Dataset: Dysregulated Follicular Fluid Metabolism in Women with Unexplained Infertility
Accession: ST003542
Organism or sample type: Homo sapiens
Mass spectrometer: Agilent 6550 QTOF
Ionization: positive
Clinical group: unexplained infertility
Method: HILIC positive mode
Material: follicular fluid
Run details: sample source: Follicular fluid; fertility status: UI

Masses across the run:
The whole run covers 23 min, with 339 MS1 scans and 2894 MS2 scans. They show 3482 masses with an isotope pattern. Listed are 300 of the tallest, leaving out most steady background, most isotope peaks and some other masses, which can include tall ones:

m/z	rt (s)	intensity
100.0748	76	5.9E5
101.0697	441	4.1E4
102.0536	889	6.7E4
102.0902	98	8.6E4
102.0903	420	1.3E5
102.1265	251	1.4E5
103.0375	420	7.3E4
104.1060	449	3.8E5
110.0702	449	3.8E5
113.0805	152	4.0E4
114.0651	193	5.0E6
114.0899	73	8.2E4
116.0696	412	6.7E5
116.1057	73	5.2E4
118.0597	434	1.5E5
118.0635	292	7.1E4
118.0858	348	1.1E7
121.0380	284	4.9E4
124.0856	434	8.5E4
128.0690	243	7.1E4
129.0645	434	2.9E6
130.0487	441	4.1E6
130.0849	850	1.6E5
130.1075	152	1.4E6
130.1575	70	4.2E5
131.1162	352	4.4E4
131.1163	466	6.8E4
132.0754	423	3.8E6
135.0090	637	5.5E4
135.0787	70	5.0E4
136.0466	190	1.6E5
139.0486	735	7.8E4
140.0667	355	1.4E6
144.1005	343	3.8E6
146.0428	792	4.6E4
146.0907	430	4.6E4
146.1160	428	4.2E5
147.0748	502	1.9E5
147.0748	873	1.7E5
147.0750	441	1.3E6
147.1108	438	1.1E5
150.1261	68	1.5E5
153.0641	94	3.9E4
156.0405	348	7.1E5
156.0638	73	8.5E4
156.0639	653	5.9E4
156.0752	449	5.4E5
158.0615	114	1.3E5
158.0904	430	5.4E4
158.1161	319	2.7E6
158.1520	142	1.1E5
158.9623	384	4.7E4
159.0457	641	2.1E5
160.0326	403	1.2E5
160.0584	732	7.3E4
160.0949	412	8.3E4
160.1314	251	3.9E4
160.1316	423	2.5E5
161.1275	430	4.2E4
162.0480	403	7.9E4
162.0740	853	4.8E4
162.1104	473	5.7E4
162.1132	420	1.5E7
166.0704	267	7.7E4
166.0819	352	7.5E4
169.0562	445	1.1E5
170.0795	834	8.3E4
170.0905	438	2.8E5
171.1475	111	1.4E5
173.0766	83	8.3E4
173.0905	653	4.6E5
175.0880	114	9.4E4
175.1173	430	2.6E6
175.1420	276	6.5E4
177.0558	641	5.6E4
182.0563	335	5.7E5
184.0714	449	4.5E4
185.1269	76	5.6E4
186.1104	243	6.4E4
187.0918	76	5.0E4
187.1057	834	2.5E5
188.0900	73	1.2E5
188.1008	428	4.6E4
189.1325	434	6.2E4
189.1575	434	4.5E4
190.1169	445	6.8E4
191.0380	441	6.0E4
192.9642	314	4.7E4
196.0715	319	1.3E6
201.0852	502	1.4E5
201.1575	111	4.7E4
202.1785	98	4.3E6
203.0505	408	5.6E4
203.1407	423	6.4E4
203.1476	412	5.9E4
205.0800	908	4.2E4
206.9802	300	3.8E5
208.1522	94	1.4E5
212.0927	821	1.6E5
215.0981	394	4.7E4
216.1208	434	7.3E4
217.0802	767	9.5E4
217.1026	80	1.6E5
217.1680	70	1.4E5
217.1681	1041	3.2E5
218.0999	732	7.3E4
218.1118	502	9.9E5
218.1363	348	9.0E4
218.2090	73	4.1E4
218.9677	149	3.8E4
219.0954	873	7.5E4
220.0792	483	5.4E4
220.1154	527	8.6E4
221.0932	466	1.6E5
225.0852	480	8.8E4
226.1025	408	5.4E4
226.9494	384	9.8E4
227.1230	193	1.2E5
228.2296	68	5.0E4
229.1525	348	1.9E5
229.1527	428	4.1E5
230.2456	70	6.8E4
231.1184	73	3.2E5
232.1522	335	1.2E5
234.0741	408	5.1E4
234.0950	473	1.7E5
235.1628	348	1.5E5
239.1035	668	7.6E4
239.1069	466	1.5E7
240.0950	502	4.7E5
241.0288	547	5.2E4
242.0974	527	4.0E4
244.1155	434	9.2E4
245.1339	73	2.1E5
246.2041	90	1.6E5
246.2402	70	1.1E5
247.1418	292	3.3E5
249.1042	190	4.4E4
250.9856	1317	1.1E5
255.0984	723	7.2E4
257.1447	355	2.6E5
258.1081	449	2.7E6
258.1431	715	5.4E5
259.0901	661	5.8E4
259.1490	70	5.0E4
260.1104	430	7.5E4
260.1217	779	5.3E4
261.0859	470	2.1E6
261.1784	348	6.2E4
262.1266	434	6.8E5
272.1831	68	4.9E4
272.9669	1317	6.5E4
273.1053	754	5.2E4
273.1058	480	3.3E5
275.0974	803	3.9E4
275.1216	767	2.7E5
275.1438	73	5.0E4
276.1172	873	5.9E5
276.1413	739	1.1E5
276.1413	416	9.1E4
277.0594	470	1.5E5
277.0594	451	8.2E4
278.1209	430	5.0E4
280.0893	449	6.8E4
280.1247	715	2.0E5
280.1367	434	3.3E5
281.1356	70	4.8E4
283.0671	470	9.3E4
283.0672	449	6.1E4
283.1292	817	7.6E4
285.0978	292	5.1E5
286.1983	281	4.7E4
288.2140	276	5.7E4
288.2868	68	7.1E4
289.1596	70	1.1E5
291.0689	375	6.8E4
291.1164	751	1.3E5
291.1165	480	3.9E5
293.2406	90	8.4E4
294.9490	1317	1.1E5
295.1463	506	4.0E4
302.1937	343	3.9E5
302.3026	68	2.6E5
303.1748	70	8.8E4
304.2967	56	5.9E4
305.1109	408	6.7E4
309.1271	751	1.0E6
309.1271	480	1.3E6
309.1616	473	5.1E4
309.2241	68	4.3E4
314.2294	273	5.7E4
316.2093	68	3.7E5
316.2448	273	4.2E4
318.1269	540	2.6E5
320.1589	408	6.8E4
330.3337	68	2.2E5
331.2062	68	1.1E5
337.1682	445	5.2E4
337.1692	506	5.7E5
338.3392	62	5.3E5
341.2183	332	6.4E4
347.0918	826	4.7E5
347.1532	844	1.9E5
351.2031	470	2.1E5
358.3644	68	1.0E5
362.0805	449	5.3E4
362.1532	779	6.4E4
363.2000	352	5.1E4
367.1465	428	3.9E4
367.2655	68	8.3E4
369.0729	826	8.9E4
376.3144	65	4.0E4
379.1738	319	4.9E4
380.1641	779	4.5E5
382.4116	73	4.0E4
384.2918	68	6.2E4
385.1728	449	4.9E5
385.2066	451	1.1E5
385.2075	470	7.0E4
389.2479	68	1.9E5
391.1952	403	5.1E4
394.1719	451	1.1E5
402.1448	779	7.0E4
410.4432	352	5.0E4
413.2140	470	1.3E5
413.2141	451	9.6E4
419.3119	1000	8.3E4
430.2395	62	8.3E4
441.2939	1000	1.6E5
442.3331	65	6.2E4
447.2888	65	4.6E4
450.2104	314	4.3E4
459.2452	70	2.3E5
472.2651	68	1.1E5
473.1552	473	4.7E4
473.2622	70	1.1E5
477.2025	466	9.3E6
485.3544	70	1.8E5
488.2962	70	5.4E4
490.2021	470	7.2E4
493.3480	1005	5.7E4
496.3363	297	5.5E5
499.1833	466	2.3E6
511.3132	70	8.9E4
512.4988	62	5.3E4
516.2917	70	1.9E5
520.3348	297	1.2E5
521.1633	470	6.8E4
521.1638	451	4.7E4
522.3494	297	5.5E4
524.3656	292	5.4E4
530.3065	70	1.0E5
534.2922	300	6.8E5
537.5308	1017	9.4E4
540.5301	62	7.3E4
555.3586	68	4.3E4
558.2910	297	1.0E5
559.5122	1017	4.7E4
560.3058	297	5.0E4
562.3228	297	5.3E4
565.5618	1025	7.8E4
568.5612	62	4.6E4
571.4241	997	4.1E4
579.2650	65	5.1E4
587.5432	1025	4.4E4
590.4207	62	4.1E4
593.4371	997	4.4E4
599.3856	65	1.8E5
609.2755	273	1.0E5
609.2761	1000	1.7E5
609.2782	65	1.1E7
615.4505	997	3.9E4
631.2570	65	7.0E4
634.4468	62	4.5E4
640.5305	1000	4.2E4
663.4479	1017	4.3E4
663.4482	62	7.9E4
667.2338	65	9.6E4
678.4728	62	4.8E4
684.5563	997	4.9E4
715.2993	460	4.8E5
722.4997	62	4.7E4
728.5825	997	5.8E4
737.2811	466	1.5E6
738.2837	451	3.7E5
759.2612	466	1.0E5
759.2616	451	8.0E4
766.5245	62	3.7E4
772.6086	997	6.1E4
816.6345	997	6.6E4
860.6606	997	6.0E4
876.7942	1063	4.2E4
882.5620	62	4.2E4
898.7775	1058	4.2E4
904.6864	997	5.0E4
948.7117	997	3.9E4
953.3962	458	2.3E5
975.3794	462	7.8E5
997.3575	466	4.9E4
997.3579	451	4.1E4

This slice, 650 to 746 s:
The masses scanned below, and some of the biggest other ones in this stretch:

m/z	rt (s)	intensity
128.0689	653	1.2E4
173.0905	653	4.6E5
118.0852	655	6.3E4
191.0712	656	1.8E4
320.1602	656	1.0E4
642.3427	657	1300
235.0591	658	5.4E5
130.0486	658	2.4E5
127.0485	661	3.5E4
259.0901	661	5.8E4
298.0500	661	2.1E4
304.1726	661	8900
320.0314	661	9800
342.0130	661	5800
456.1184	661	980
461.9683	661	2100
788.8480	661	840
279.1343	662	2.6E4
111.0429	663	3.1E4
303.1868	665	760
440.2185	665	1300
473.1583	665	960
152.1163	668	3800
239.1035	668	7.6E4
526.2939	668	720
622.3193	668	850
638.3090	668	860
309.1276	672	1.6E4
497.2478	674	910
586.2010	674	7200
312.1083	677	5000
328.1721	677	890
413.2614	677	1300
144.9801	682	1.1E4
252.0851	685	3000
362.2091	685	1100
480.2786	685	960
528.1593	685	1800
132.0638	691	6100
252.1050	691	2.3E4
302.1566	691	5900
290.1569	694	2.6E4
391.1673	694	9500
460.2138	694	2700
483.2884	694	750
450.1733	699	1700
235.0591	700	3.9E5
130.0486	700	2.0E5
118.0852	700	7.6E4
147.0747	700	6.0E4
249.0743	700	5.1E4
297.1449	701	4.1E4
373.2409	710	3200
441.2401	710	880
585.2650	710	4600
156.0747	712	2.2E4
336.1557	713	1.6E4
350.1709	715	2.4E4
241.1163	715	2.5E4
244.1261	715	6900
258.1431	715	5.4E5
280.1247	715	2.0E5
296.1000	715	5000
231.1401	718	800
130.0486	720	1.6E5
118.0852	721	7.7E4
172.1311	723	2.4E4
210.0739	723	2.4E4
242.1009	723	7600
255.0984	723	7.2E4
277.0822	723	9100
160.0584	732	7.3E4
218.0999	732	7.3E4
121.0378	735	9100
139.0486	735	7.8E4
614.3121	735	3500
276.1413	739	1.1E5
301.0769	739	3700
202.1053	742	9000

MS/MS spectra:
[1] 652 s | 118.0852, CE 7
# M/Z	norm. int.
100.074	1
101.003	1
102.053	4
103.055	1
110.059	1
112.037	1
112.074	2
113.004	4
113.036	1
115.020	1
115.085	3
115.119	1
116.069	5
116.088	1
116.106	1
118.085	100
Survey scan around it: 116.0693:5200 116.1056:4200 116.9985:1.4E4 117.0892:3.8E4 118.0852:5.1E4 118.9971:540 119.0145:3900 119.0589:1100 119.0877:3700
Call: Ion formula C5H12NO2+; adduct and structure open.

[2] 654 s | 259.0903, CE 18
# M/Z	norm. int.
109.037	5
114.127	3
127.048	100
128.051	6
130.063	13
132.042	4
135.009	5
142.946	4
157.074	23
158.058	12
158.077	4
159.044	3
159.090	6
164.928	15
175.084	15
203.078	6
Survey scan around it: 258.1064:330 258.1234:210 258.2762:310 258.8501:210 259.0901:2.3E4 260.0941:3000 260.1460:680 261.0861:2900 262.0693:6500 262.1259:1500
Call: Likely formula C10H14N2O6 ([M+H]+, ion C10H15N2O6+). This scan alone may not settle the call.
Assigned peaks: 127.048: C5H7N2O2+; 130.063: C9H8N+

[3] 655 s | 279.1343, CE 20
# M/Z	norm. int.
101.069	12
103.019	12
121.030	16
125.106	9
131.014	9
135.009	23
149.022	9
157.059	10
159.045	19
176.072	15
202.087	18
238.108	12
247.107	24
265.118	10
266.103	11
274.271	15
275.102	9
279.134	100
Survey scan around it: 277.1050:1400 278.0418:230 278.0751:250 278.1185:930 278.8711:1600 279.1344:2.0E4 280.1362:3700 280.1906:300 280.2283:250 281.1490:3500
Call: Losses from the precursor: CH4O to 247.107. Low-mass fragments fit 125.106 C7H13N2+, 101.069 C4H9N2O+.

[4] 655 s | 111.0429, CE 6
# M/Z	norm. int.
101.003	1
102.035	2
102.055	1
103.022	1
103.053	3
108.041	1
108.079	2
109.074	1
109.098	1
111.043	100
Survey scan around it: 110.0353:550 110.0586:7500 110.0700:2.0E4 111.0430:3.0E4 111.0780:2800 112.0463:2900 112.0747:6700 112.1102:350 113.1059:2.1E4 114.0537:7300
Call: Ion formula probably C6H7O2+. May be an in-source fragment.

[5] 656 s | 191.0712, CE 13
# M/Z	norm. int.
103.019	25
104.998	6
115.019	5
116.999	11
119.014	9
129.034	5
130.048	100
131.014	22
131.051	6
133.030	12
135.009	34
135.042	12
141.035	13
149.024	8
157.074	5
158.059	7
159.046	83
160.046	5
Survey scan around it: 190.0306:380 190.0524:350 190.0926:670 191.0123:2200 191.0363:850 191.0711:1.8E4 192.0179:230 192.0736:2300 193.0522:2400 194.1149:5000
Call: Reads as iron adduct ion (FeC7H19O2+).

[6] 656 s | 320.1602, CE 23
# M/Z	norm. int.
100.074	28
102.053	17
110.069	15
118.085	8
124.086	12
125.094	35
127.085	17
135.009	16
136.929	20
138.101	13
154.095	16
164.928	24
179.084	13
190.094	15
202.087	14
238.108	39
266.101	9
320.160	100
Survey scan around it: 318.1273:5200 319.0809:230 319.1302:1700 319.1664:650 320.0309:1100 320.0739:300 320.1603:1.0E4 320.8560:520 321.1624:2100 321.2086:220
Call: Low-mass fragments fit 138.101 C7H12N3+, 118.085 C5H12NO2+.

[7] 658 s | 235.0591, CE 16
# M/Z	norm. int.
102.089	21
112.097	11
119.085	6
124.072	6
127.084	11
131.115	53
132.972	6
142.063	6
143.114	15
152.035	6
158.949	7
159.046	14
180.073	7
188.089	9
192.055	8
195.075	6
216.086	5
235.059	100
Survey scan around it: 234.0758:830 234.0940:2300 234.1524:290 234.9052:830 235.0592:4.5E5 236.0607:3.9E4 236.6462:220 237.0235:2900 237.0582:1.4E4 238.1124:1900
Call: Low-mass fragments fit 142.063 C10H8N+.

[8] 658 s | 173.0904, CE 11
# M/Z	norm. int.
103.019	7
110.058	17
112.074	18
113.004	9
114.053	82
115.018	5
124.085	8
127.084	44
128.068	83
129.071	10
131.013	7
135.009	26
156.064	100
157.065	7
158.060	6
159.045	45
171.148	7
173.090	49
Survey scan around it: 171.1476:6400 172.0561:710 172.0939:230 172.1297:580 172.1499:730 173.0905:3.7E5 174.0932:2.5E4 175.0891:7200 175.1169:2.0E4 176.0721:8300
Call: Ion formula probably C7H13N2O3+. The call may need more than this one scan.
Assigned peaks: 110.058: C6H8NO+ loss of CH5NO2; 112.074: C6H10NO+ loss of CH3NO2; 114.053: C5H8NO2+ loss of C2H5NO; 156.064: C7H10NO3+ loss of NH3; 173.090: C7H13N2O3+ (precursor)

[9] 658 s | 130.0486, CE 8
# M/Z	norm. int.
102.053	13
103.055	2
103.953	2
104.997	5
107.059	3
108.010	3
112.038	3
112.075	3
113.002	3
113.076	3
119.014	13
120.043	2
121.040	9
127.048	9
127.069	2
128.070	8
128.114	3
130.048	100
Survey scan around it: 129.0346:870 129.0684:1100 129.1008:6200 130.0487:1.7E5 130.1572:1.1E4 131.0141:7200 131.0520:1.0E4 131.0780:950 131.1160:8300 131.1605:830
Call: Ion formula probably C5H8NO3+.

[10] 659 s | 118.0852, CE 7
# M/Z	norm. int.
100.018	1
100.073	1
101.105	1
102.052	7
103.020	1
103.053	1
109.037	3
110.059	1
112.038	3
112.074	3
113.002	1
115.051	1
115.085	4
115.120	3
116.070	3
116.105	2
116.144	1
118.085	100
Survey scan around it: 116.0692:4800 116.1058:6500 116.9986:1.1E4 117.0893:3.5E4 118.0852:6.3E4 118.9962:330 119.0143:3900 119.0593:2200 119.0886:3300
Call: Ion formula C5H12NO2+; adduct and structure open.

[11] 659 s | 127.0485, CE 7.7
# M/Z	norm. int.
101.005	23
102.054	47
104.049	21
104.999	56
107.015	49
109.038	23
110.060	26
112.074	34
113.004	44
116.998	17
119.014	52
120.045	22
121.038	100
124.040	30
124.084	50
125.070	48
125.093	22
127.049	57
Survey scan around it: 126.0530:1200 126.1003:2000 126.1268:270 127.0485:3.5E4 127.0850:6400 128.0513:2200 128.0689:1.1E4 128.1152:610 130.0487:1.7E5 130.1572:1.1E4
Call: Elutes with scan 2, whose fragments include this mass, so it may be a piece broken off in the ion source. Going by this scan only: Losses from the precursor: H2O to 109.038. Low-mass fragments fit 109.038 C5H5N2O+.

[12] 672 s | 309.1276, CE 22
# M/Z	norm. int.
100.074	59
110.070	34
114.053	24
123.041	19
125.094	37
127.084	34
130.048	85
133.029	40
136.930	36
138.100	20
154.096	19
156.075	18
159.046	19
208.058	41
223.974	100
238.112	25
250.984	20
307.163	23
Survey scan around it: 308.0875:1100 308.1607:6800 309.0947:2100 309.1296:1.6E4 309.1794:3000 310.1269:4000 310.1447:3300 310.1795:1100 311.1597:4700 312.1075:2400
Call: Low-mass fragments fit 156.075 C6H10N3O2+, 154.096 C7H12N3O+, 130.048 C5H8NO3+.

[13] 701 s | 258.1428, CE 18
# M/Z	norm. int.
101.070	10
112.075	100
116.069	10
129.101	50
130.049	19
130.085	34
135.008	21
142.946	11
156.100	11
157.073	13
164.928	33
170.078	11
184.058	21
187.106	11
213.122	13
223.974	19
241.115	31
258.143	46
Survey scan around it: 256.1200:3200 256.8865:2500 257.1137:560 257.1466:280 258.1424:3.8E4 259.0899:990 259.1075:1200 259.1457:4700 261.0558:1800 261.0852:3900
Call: Likely formula C11H19N3O4 ([M+H]+, ion C11H20N3O4+). Likely class: Carboxylic acids and derivatives.
Assigned peaks: 101.070: C4H9N2O+; 112.075: C6H10NO+; 116.069: C5H10NO2+; 129.101: C6H13N2O+; 130.049: C5H8NO3+; 130.085: C6H12NO2+; 156.100: C8H14NO2+; 184.058: C8H10NO4+ loss of C3H10N2; 187.106: C8H15N2O3+ loss of C3H5NO; 213.122: C10H17N2O3+ loss of CH3NO; 241.115: C11H17N2O4+ loss of NH3; 258.143: C11H20N3O4+ (precursor)

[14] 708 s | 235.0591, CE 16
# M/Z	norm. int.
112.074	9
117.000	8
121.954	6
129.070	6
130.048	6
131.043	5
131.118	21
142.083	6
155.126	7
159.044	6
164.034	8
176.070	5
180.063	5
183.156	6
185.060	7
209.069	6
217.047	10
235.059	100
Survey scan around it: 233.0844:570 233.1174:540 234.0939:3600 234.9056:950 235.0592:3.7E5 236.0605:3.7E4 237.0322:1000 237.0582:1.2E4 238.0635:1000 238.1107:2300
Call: Losses from the precursor: H2O to 217.047. Low-mass fragments fit 130.048 C5H8NO3+.

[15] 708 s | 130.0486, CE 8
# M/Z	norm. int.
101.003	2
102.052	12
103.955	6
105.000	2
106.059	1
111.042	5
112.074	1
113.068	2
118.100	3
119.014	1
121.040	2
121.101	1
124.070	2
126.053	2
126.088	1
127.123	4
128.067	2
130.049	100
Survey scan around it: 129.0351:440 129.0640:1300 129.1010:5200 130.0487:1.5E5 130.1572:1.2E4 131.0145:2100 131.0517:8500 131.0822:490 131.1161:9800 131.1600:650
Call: Ion formula C5H8NO3+; adduct and structure open. This scan alone may not settle the call.

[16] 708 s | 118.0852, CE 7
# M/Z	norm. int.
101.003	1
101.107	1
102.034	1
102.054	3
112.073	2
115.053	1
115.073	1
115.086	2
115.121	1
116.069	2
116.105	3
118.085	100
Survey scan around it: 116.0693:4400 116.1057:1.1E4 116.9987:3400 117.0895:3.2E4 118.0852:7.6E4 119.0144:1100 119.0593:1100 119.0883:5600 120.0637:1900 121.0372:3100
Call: Ion formula C5H12NO2+; adduct and structure open.

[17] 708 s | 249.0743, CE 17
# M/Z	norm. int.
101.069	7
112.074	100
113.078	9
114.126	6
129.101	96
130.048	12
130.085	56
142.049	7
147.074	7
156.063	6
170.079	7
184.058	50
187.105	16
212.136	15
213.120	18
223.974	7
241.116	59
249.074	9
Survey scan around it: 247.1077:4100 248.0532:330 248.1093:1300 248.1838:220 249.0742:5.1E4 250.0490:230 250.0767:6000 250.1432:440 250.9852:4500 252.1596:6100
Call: Low-mass fragments fit 142.049 C6H8NO3+, 130.048 C5H8NO3+.

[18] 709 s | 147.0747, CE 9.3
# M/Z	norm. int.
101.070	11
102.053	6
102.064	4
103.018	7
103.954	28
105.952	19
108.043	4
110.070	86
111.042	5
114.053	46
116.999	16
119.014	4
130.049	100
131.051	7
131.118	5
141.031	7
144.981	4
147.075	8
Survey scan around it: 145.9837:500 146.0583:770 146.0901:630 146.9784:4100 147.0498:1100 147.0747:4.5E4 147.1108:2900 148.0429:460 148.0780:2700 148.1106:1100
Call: Ion formula probably C5H11N2O3+. The call may need more than this one scan. Much of the strong signal is not assigned to this ion.

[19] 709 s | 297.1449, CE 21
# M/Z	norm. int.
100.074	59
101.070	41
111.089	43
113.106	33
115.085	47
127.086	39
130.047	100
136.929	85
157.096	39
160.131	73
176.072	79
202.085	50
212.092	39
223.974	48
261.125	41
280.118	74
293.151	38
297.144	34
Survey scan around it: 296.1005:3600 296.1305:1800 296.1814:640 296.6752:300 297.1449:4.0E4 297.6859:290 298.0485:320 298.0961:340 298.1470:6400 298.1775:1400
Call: Losses from the precursor: NH3 to 280.118, 2 H2O to 261.125. Low-mass fragments fit 115.085 C5H11N2O+, 113.106 C6H13N2+, 101.070 C4H9N2O+.

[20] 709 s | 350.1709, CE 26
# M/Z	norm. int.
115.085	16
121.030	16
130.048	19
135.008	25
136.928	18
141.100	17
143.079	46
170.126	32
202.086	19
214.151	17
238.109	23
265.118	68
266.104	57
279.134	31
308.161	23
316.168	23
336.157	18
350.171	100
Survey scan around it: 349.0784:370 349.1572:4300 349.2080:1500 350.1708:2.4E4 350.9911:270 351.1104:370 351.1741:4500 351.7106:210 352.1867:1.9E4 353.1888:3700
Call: Losses from the precursor: C2H2O to 308.161. Low-mass fragments fit 130.048 C5H8NO3+, 115.085 C5H11N2O+.

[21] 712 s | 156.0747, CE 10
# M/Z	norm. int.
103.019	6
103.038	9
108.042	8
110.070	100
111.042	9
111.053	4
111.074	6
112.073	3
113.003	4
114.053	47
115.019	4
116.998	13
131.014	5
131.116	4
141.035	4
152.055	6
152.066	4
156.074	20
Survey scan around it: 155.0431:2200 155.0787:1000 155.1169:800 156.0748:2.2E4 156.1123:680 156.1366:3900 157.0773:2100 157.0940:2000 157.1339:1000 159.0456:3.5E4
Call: [M+H]+ of C6H9N3O2, probably histidine, NC(Cc1c[nH]cn1)C(=O)O. Likely class: Carboxylic acids and derivatives.
Chance of each structure for C6H9N3O2 [M+H]+: 87% histidine, NC(Cc1c[nH]cn1)C(=O)O; 13% other
Assigned peaks: 110.070: C5H8N3+ histidine immonium; 114.053: C5H8NO2+ loss of CH2N2; 156.074: C6H10N3O2+ (precursor)

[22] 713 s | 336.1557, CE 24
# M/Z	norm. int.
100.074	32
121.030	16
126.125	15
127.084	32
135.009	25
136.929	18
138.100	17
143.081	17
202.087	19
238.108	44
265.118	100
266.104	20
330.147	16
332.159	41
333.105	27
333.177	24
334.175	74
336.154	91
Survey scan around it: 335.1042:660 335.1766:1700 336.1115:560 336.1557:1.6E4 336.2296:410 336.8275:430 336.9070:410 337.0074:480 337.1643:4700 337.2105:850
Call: Unassigned.

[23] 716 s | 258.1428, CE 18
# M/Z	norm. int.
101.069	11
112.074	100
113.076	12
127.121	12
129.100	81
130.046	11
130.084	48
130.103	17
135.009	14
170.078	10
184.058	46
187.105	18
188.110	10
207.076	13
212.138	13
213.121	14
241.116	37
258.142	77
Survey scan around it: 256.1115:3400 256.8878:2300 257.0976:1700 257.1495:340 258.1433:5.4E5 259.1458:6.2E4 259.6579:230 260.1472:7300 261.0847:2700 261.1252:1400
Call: Ion formula probably C11H20N3O4+. This scan alone may not settle the call.
Assigned peaks: 101.069: C4H9N2O+; 112.074: C6H10NO+; 130.084: C6H12NO2+; 184.058: C8H10NO4+ loss of C3H10N2; 212.138: C10H18N3O2+ loss of CH2O2; 213.121: C10H17N2O3+ loss of CH3NO; 241.116: C11H17N2O4+ loss of NH3; 258.142: C11H20N3O4+ (precursor)

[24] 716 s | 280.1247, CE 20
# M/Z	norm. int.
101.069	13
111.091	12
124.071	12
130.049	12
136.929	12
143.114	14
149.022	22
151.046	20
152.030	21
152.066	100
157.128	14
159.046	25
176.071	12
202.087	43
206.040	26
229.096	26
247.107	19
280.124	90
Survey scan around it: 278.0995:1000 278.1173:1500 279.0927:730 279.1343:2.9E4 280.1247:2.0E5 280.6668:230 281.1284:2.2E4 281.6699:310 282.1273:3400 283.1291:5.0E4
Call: This mass peaks at the same time as that of scan 13, and the two masses fit one molecule, C11H19N3O4, as [M+H]+ there and [M+Na]+ here. So this ion is probably C11H19N3NaO4+.

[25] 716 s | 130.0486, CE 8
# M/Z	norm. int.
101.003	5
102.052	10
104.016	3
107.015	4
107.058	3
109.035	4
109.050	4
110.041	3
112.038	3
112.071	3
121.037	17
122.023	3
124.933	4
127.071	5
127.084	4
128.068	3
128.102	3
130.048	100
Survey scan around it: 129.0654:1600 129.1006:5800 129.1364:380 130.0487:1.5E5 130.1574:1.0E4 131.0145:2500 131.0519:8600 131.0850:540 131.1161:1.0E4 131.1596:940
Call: Ion formula probably C5H8NO3+.

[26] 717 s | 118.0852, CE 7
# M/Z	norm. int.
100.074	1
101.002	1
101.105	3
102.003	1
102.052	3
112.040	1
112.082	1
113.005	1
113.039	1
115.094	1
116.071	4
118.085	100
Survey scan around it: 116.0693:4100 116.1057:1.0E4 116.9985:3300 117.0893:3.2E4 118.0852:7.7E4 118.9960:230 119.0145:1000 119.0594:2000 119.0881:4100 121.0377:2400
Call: Ion formula C5H12NO2+; adduct and structure open.

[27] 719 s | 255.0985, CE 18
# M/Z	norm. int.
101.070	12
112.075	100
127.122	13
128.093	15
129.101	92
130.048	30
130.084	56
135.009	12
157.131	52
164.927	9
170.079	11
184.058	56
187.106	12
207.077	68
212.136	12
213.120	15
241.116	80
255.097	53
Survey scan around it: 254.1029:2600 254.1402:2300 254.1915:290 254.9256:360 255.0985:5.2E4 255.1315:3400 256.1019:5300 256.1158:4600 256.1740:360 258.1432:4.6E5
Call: Low-mass fragments fit 127.122 C7H15N2+, 101.070 C4H9N2O+.

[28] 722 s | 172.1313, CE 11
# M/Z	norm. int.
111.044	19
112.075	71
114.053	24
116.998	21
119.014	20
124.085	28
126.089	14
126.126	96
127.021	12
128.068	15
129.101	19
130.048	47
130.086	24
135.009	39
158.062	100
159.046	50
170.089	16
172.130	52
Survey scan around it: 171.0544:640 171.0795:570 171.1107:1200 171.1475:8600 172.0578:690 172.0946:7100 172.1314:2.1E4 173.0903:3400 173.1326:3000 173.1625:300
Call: Losses from the precursor: CH2O2 to 126.126, C2H6O to 126.089. Low-mass fragments fit 130.086 C6H12NO2+, 126.126 C8H16N+.

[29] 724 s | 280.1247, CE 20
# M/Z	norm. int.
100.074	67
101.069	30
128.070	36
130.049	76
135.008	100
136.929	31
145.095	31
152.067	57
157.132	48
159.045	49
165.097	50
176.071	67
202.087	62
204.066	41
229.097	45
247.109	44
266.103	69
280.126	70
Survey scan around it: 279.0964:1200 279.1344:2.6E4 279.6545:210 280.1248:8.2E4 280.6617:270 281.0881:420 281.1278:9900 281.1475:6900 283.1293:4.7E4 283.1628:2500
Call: This mass peaks at the same time as that of scan 13, and the two masses fit one molecule, C11H19N3O4, as [M+H]+ there and [M+Na]+ here. So this ion is probably C11H19N3NaO4+.

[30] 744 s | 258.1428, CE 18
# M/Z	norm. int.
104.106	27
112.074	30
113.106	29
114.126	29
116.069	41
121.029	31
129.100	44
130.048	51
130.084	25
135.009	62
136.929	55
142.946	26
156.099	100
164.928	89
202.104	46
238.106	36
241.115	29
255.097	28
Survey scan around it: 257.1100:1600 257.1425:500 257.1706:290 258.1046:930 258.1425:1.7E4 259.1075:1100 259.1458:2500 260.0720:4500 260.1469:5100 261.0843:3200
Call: Ion formula probably C11H20N3O4+. The call may need more than this one scan.

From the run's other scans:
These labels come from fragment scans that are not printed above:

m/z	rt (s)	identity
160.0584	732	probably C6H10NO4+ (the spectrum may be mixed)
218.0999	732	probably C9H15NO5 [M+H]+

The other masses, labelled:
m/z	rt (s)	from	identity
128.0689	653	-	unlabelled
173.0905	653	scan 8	tentatively C7H13N2O3+
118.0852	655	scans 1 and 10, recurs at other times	probably C5H12NO2+ (perhaps background, or a peak's tail)
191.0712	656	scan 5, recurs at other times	probably an iron adduct ion (perhaps background, or a peak's tail)
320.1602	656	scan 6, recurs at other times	unlabelled (perhaps background, or a peak's tail)
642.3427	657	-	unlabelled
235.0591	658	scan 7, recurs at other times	unlabelled (perhaps background, or a peak's tail)
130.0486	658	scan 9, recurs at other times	tentatively C5H8NO3+ (perhaps background, or a peak's tail)
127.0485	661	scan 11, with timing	probably an in-source fragment of the molecule that gives 259.0901 (C10H14N2O6)
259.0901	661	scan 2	probably C10H14N2O6 [M+H]+
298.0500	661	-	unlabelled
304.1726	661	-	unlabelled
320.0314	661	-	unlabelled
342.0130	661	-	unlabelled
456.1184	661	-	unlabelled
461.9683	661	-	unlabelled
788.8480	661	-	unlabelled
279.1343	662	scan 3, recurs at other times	unlabelled (perhaps background, or a peak's tail)
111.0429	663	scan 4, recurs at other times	tentatively C6H7O2+ (perhaps background, or a peak's tail)
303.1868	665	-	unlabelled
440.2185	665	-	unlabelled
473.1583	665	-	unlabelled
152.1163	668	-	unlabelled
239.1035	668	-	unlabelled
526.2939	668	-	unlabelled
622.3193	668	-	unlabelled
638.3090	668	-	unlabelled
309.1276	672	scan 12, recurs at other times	unlabelled (perhaps background, or a peak's tail)
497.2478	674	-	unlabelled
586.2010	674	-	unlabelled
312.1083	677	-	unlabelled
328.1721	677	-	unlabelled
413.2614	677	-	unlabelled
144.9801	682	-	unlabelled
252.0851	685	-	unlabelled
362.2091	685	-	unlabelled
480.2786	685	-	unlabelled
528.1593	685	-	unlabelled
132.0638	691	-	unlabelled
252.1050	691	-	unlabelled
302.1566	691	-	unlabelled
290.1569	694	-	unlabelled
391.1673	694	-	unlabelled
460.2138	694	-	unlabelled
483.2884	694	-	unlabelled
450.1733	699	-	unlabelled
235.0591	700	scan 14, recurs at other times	unlabelled (perhaps background, or a peak's tail)
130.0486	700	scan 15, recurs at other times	probably C5H8NO3+ (perhaps background, or a peak's tail)
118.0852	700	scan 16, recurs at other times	probably C5H12NO2+ (perhaps background, or a peak's tail)
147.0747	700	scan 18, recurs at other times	tentatively C5H11N2O3+ (the spectrum may be mixed) (perhaps background, or a peak's tail)
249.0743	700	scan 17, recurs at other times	unlabelled (perhaps background, or a peak's tail)
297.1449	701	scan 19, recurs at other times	unlabelled (perhaps background, or a peak's tail)
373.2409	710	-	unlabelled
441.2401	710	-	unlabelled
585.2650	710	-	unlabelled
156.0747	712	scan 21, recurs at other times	likely histidine, C6H9N3O2 [M+H]+ (perhaps background, or a peak's tail)
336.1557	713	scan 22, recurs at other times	unlabelled (perhaps background, or a peak's tail)
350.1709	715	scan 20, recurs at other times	unlabelled (perhaps background, or a peak's tail)
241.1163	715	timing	probably [M+H-NH3]+ of the molecule that gives 258.1431 (C11H19N3O4)
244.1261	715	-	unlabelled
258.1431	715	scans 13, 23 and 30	probably C11H19N3O4 [M+H]+
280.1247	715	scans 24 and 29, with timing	probably [M+Na]+ of the molecule that gives 258.1431 (C11H19N3O4)
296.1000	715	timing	probably [M+K]+ of the molecule that gives 258.1431 (C11H19N3O4)
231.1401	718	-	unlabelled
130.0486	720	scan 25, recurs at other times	tentatively C5H8NO3+ (perhaps background, or a peak's tail)
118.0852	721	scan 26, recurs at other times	probably C5H12NO2+ (perhaps background, or a peak's tail)
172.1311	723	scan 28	unlabelled
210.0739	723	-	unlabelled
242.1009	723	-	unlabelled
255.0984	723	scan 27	unlabelled
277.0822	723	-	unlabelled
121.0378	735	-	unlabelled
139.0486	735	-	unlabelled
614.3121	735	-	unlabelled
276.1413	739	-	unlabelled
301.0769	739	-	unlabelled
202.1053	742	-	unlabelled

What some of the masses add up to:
- At 661 s, 2 masses probably come from one molecule, C10H14N2O6: 259.0901 [M+H]+ and 127.0485 fragment.
- At 715 s, 4 masses probably come from one molecule, C11H19N3O4: 258.1431 [M+H]+, 280.1247 [M+Na]+, 296.1000 [M+K]+ and 241.1163 [M+H-NH3]+.